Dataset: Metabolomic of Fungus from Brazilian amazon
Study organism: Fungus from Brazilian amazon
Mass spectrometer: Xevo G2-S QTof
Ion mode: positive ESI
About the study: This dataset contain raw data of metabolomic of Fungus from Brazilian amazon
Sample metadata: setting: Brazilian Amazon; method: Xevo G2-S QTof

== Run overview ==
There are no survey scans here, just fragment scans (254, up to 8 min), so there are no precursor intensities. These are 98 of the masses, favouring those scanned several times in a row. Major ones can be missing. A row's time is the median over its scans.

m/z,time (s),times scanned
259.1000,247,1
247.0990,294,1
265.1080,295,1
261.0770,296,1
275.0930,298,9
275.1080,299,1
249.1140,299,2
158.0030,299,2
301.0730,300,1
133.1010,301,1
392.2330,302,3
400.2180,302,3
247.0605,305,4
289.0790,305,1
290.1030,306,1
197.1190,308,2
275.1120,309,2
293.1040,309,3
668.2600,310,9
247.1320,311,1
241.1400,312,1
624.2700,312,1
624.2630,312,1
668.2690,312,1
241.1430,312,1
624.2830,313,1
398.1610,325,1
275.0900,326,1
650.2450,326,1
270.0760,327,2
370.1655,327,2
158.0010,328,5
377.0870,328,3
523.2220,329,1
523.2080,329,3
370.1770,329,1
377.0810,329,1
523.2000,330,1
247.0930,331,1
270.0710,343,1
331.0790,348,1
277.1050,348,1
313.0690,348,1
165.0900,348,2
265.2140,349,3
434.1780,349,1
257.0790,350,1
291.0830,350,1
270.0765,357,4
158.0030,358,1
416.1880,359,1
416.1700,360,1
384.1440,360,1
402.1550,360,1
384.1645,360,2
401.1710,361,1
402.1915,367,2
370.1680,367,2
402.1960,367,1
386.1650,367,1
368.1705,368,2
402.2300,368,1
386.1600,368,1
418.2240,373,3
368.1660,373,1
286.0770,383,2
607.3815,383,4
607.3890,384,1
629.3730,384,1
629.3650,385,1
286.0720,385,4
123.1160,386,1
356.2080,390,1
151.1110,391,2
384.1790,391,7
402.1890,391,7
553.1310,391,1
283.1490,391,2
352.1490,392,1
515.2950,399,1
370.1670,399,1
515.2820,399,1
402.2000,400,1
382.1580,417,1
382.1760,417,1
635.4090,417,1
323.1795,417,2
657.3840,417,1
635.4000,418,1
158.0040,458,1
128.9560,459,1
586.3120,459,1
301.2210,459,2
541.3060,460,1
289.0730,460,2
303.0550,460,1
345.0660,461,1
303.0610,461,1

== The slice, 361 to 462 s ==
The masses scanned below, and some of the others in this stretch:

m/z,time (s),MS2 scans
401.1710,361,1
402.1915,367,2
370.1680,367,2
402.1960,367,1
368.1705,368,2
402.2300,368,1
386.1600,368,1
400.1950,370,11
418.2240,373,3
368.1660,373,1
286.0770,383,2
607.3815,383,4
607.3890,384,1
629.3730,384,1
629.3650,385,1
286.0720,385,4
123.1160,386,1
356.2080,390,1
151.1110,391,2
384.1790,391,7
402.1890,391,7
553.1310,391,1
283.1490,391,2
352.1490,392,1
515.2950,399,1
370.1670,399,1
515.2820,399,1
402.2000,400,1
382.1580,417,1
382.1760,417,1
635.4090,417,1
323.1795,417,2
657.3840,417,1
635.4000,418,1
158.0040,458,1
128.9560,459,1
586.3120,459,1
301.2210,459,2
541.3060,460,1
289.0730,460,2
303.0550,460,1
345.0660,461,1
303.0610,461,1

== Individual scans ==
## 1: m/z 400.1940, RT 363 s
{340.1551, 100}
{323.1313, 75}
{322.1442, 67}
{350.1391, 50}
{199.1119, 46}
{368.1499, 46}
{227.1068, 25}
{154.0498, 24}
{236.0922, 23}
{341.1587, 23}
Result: Reads as calcium adduct ion (CaC17H32N2O6+). (p = 0.64)

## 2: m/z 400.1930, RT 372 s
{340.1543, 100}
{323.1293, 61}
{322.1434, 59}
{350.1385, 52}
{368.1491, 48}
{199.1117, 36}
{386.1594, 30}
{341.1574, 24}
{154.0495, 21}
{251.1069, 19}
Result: Reads as calcium adduct ion (CaC17H32N2O6+). (p = 0.64)

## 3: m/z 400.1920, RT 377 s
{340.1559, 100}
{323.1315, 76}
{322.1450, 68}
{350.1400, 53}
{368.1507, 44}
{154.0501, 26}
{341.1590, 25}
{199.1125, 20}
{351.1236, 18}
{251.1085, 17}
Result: Reads as calcium adduct ion (CaC17H32N2O6+). (p = 0.64)

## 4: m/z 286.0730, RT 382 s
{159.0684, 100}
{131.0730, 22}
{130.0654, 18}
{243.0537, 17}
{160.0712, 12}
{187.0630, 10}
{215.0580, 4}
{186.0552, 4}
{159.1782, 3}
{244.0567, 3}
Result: Ion C15H12NO5+, likely [M+H]+ of C15H11NO5; structure open. A better scan would help confirm this. (p = 0.83).
Assigned peaks: m/z 130.0654 C9H8N+; m/z 131.0730 C9H9N+•; m/z 159.0684 C10H9NO+•; m/z 187.0630 C11H9NO2+•

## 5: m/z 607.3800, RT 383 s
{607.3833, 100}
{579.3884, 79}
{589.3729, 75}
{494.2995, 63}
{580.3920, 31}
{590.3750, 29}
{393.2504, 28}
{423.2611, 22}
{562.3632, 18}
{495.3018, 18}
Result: Ion C30H51N6O7+, likely [M+H]+ of C30H50N6O7; structure open.

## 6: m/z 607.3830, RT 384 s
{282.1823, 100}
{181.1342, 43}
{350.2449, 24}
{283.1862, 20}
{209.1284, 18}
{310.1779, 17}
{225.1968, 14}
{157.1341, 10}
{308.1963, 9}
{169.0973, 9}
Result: Tentatively fusahexin, CC(C)CC1NC(=O)C(C)NC(=O)C(CC(C)C)NC(=O)C(CC(C)C)NC(=O)C2CCC3OC(C)C(NC1=O)C(=O)N32 or a related isomer (C30H50N6O7, [M+H]+). (p = 0.51).
Assigned peaks: m/z 157.1341 C8H17N2O+; m/z 169.0973 C8H13N2O2+; m/z 181.1342 C10H17N2O+; m/z 209.1284 C11H17N2O2+; m/z 225.1968 C13H25N2O+; m/z 282.1823 C16H26O4+•; m/z 308.1963 C16H26N3O3+; m/z 350.2449 C21H34O4+•
Candidates for C30H50N6O7 [M+H]+, with the chance of each: fusahexin, CC(C)CC1NC(=O)C(C)NC(=O)C(CC(C)C)NC(=O)C(CC(C)C)NC(=O)C2CCC3OC(C)C(NC1=O)C(=O)N32, p=39%; none of these, p=61%

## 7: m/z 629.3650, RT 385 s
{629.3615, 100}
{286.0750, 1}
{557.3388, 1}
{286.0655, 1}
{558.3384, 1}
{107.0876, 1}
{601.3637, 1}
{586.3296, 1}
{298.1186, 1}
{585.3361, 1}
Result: Elutes with scan 6, and together they fit one molecule, C30H50N6O7, as [M+H]+ there and [M+Na]+ here. Tentatively fusahexin, CC(C)CC1NC(=O)C(C)NC(=O)C(CC(C)C)NC(=O)C(CC(C)C)NC(=O)C2CCC3OC(C)C(NC1=O)C(=O)N32 or a related isomer (C30H50N6O7, [M+Na]+). Another ion of the same compound would help confirm this. (p = 0.51).
Assigned peaks: m/z 298.1186 C16H16N3O3+; m/z 558.3384 C28H47N4NaO6+•; m/z 585.3361 C28H46N6NaO6+ (C2H4O lost); m/z 629.3615 precursor

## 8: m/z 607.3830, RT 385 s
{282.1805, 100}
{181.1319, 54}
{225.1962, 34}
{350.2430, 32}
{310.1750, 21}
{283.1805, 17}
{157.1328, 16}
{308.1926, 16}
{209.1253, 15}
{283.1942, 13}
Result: Tentatively fusahexin, CC(C)CC1NC(=O)C(C)NC(=O)C(CC(C)C)NC(=O)C(CC(C)C)NC(=O)C2CCC3OC(C)C(NC1=O)C(=O)N32 or a related isomer (C30H50N6O7, [M+H]+). (p = 0.51). Class: Carboxylic acids and derivatives.
Assigned peaks: m/z 157.1328 C8H17N2O+; m/z 181.1319 C8H15N5+•; m/z 209.1253 C6H17N4O4+; m/z 225.1962 C13H25N2O+; m/z 282.1805 C14H24N3O3+; m/z 283.1805 C18H23N2O+; m/z 308.1926 C11H26N5O5+; m/z 310.1750 C13H22N6O3+•; m/z 350.2430 C19H32N3O3+
Candidates for C30H50N6O7 [M+H]+, with the chance of each: fusahexin, CC(C)CC1NC(=O)C(C)NC(=O)C(CC(C)C)NC(=O)C(CC(C)C)NC(=O)C2CCC3OC(C)C(NC1=O)C(=O)N32, p=39%; none of these, p=61%

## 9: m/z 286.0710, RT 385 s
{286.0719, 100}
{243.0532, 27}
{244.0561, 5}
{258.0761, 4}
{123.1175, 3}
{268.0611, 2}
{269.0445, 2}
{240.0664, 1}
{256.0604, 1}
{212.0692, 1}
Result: Ion C15H12NO5+, likely [M+H]+ of C15H11NO5; structure open. (p = 0.90).
Assigned peaks: m/z 240.0664 C14H10NO3+ (CH2O2 lost); m/z 243.0532 C13H9NO4+•; m/z 256.0604 C14H10NO4+ (CH2O lost); m/z 258.0761 C14H12NO4+ (CO lost); m/z 268.0611 C15H10NO4+ (H2O lost); m/z 269.0445 C15H9O5+ (NH3 lost); m/z 286.0719 precursor

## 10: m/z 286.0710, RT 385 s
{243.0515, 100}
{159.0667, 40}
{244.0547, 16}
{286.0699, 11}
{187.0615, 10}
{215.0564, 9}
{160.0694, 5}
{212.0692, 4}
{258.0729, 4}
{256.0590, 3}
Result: Composition C15H12NO5+; not identified further.

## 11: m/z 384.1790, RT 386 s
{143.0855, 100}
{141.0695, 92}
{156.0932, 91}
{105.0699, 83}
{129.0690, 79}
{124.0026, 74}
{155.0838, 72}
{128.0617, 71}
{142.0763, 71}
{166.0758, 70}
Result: Ion C22H26NO5+, likely [M+H]+ of C22H25NO5; structure open. A better scan would help confirm this. (p = 0.89).
Assigned peaks: m/z 105.0699 C8H9+; m/z 128.0617 C10H8+•; m/z 129.0690 C10H9+; m/z 141.0695 C11H9+; m/z 143.0855 C11H11+; m/z 156.0932 C12H12+•

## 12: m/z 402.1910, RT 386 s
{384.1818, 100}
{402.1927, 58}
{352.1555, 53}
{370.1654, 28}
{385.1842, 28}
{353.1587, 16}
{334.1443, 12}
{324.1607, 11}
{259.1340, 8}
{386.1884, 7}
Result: Ion C22H28NO6+, likely [M+H]+ of C22H27NO6; structure open.

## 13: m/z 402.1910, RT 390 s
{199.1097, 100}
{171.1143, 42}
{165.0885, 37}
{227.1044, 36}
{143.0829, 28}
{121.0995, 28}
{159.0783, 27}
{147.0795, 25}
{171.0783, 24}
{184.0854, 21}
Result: Composition C22H28NO6+; not identified further. A better scan would help confirm this. Much of the strong signal is not assigned to this ion.

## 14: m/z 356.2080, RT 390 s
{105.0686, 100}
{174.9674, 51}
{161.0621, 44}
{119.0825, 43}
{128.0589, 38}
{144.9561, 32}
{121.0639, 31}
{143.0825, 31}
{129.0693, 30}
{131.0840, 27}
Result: Tentative composition C18H30NO6+. Much of the strong signal is not assigned to this ion.

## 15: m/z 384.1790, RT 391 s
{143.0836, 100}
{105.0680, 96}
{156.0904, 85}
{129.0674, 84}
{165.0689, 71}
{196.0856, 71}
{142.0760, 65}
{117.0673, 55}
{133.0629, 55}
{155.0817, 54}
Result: Composition C22H26NO5+; not identified further. A better scan would help confirm this. Much of the strong signal is not assigned to this ion.

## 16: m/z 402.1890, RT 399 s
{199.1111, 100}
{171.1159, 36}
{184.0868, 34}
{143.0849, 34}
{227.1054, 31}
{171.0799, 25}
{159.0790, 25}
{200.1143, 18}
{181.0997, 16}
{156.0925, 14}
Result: Tentative composition C22H28NO6+. (p = 0.65).
Assigned peaks: m/z 143.0849 C11H11+; m/z 156.0925 C12H12+•; m/z 171.0799 C12H11O+; m/z 171.1159 C13H15+; m/z 199.1111 C14H15O+

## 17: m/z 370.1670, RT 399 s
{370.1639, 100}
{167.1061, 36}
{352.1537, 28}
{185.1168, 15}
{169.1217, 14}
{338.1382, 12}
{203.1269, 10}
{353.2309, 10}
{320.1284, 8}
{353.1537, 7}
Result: Tentative composition C21H24NO5+. (p = 0.58).
Assigned peaks: m/z 167.1061 C10H15O2+; m/z 169.1217 C10H17O2+; m/z 185.1168 C10H17O3+; m/z 320.1284 C20H18NO3+; m/z 338.1382 C20H20NO4+ (CH4O lost); m/z 352.1537 C21H22NO4+ (H2O lost); m/z 370.1639 precursor

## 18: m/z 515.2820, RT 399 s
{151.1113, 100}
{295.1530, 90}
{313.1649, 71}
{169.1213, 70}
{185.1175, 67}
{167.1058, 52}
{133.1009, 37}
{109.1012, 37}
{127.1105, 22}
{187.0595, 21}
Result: Tentative composition C26H43O10+. (p = 0.83).
Assigned peaks: m/z 109.1012 C8H13+; m/z 133.1009 C10H13+; m/z 151.1113 C10H15O+; m/z 167.1058 C10H15O2+; m/z 169.1213 C10H17O2+; m/z 185.1175 C10H17O3+; m/z 187.0595 C8H11O5+; m/z 313.1649 C16H25O6+

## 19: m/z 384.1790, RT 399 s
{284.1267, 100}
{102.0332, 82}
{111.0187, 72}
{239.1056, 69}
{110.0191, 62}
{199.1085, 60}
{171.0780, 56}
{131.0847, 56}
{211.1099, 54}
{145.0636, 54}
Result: Composition C22H26NO5+; not identified further. A better scan would help confirm this. Much of the strong signal is not assigned to this ion.

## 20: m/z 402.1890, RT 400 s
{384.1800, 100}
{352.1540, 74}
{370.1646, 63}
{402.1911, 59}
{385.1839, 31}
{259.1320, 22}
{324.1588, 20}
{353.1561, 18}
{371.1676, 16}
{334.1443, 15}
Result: Ion C22H28NO6+, likely [M+H]+ of C22H27NO6; structure open. (p = 0.96).
Assigned peaks: m/z 259.1320 C16H19O3+; m/z 324.1588 C20H22NO3+ (C2H6O3 lost); m/z 334.1443 C21H20NO3+; m/z 352.1540 C21H22NO4+; m/z 370.1646 C21H24NO5+ (CH4O lost); m/z 384.1800 C22H26NO5+ (H2O lost); m/z 402.1911 precursor
Candidates for C22H27NO6 [M+H]+, with the chance of each: Lucilactaene, CC=C(C=C(C)C=CC=CC=C(C)C(=O)C1C(O)=NC2(O)CCOC12)C(=O)OC, p=20%; CC=C(C=C(C)C=CC=CC=C(C)C(=O)C12OC1C(CCO)NC2=O)C(=O)OC, p=7%; none of these, p=73%

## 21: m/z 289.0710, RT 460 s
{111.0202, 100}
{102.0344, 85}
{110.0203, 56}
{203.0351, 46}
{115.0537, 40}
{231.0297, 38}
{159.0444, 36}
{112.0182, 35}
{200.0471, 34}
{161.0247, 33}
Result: Tentative composition C15H13O6+. (p = 0.83).
Assigned peaks: m/z 115.0537 C9H7+; m/z 159.0444 C10H7O2+; m/z 200.0471 C12H8O3+•; m/z 231.0297 C12H7O5+ (C3H6O lost)

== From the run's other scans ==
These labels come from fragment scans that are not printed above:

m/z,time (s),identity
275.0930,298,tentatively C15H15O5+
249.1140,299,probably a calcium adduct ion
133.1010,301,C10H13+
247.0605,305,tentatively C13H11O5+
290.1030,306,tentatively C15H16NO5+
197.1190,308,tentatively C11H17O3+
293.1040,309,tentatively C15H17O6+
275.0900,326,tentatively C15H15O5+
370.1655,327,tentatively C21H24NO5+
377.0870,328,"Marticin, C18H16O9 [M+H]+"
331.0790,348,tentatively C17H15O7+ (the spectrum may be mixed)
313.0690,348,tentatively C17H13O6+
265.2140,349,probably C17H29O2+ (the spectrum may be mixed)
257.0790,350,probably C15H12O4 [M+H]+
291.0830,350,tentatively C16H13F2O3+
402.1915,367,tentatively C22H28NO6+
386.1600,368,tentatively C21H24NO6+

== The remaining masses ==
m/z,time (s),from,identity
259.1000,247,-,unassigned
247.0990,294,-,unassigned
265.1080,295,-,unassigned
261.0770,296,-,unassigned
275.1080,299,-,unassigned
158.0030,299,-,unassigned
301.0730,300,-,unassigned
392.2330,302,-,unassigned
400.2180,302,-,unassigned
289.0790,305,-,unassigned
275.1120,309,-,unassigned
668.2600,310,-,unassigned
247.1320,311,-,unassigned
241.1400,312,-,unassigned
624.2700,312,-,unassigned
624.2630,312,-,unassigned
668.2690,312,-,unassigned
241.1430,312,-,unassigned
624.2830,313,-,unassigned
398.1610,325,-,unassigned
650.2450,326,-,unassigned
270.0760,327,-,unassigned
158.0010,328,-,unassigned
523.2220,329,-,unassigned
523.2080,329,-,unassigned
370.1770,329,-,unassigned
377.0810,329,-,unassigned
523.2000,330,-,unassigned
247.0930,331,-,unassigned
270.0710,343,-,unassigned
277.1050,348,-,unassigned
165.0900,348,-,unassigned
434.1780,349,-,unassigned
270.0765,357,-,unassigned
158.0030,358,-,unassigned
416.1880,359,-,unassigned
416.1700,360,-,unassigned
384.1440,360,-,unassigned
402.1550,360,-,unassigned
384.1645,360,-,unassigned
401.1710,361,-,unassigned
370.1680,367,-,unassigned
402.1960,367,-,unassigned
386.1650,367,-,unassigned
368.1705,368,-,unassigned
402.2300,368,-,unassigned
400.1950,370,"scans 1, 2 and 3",probably a calcium adduct ion
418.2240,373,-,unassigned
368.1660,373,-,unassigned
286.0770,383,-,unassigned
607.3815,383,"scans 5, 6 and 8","tentatively fusahexin or an isomer, C30H50N6O7 [M+H]+"
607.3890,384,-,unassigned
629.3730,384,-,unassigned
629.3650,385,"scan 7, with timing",probably [M+Na]+ of the molecule that gives 607.3815 (tentatively fusahexin or an isomer)
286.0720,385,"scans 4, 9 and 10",probably C15H11NO5 [M+H]+
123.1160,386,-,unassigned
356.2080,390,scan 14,tentatively C18H30NO6+ (the spectrum may be mixed)
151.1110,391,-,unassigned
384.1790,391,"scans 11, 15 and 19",probably C22H25NO5 [M+H]+
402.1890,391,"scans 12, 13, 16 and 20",probably C22H27NO6 [M+H]+
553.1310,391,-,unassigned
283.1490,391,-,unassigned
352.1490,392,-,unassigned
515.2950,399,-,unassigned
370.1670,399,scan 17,tentatively C21H24NO5+
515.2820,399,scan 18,tentatively C26H43O10+
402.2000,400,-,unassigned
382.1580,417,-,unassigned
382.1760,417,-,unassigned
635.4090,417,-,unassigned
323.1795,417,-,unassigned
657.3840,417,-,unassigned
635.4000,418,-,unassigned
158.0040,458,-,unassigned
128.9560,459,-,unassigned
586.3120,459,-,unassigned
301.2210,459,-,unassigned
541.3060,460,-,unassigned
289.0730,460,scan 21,tentatively C15H13O6+
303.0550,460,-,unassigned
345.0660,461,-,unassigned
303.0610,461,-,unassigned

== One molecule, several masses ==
- At 383 s, 2 masses probably come from one molecule, tentatively fusahexin or an isomer (C30H50N6O7): 607.3815 [M+H]+ and 629.3650 [M+Na]+.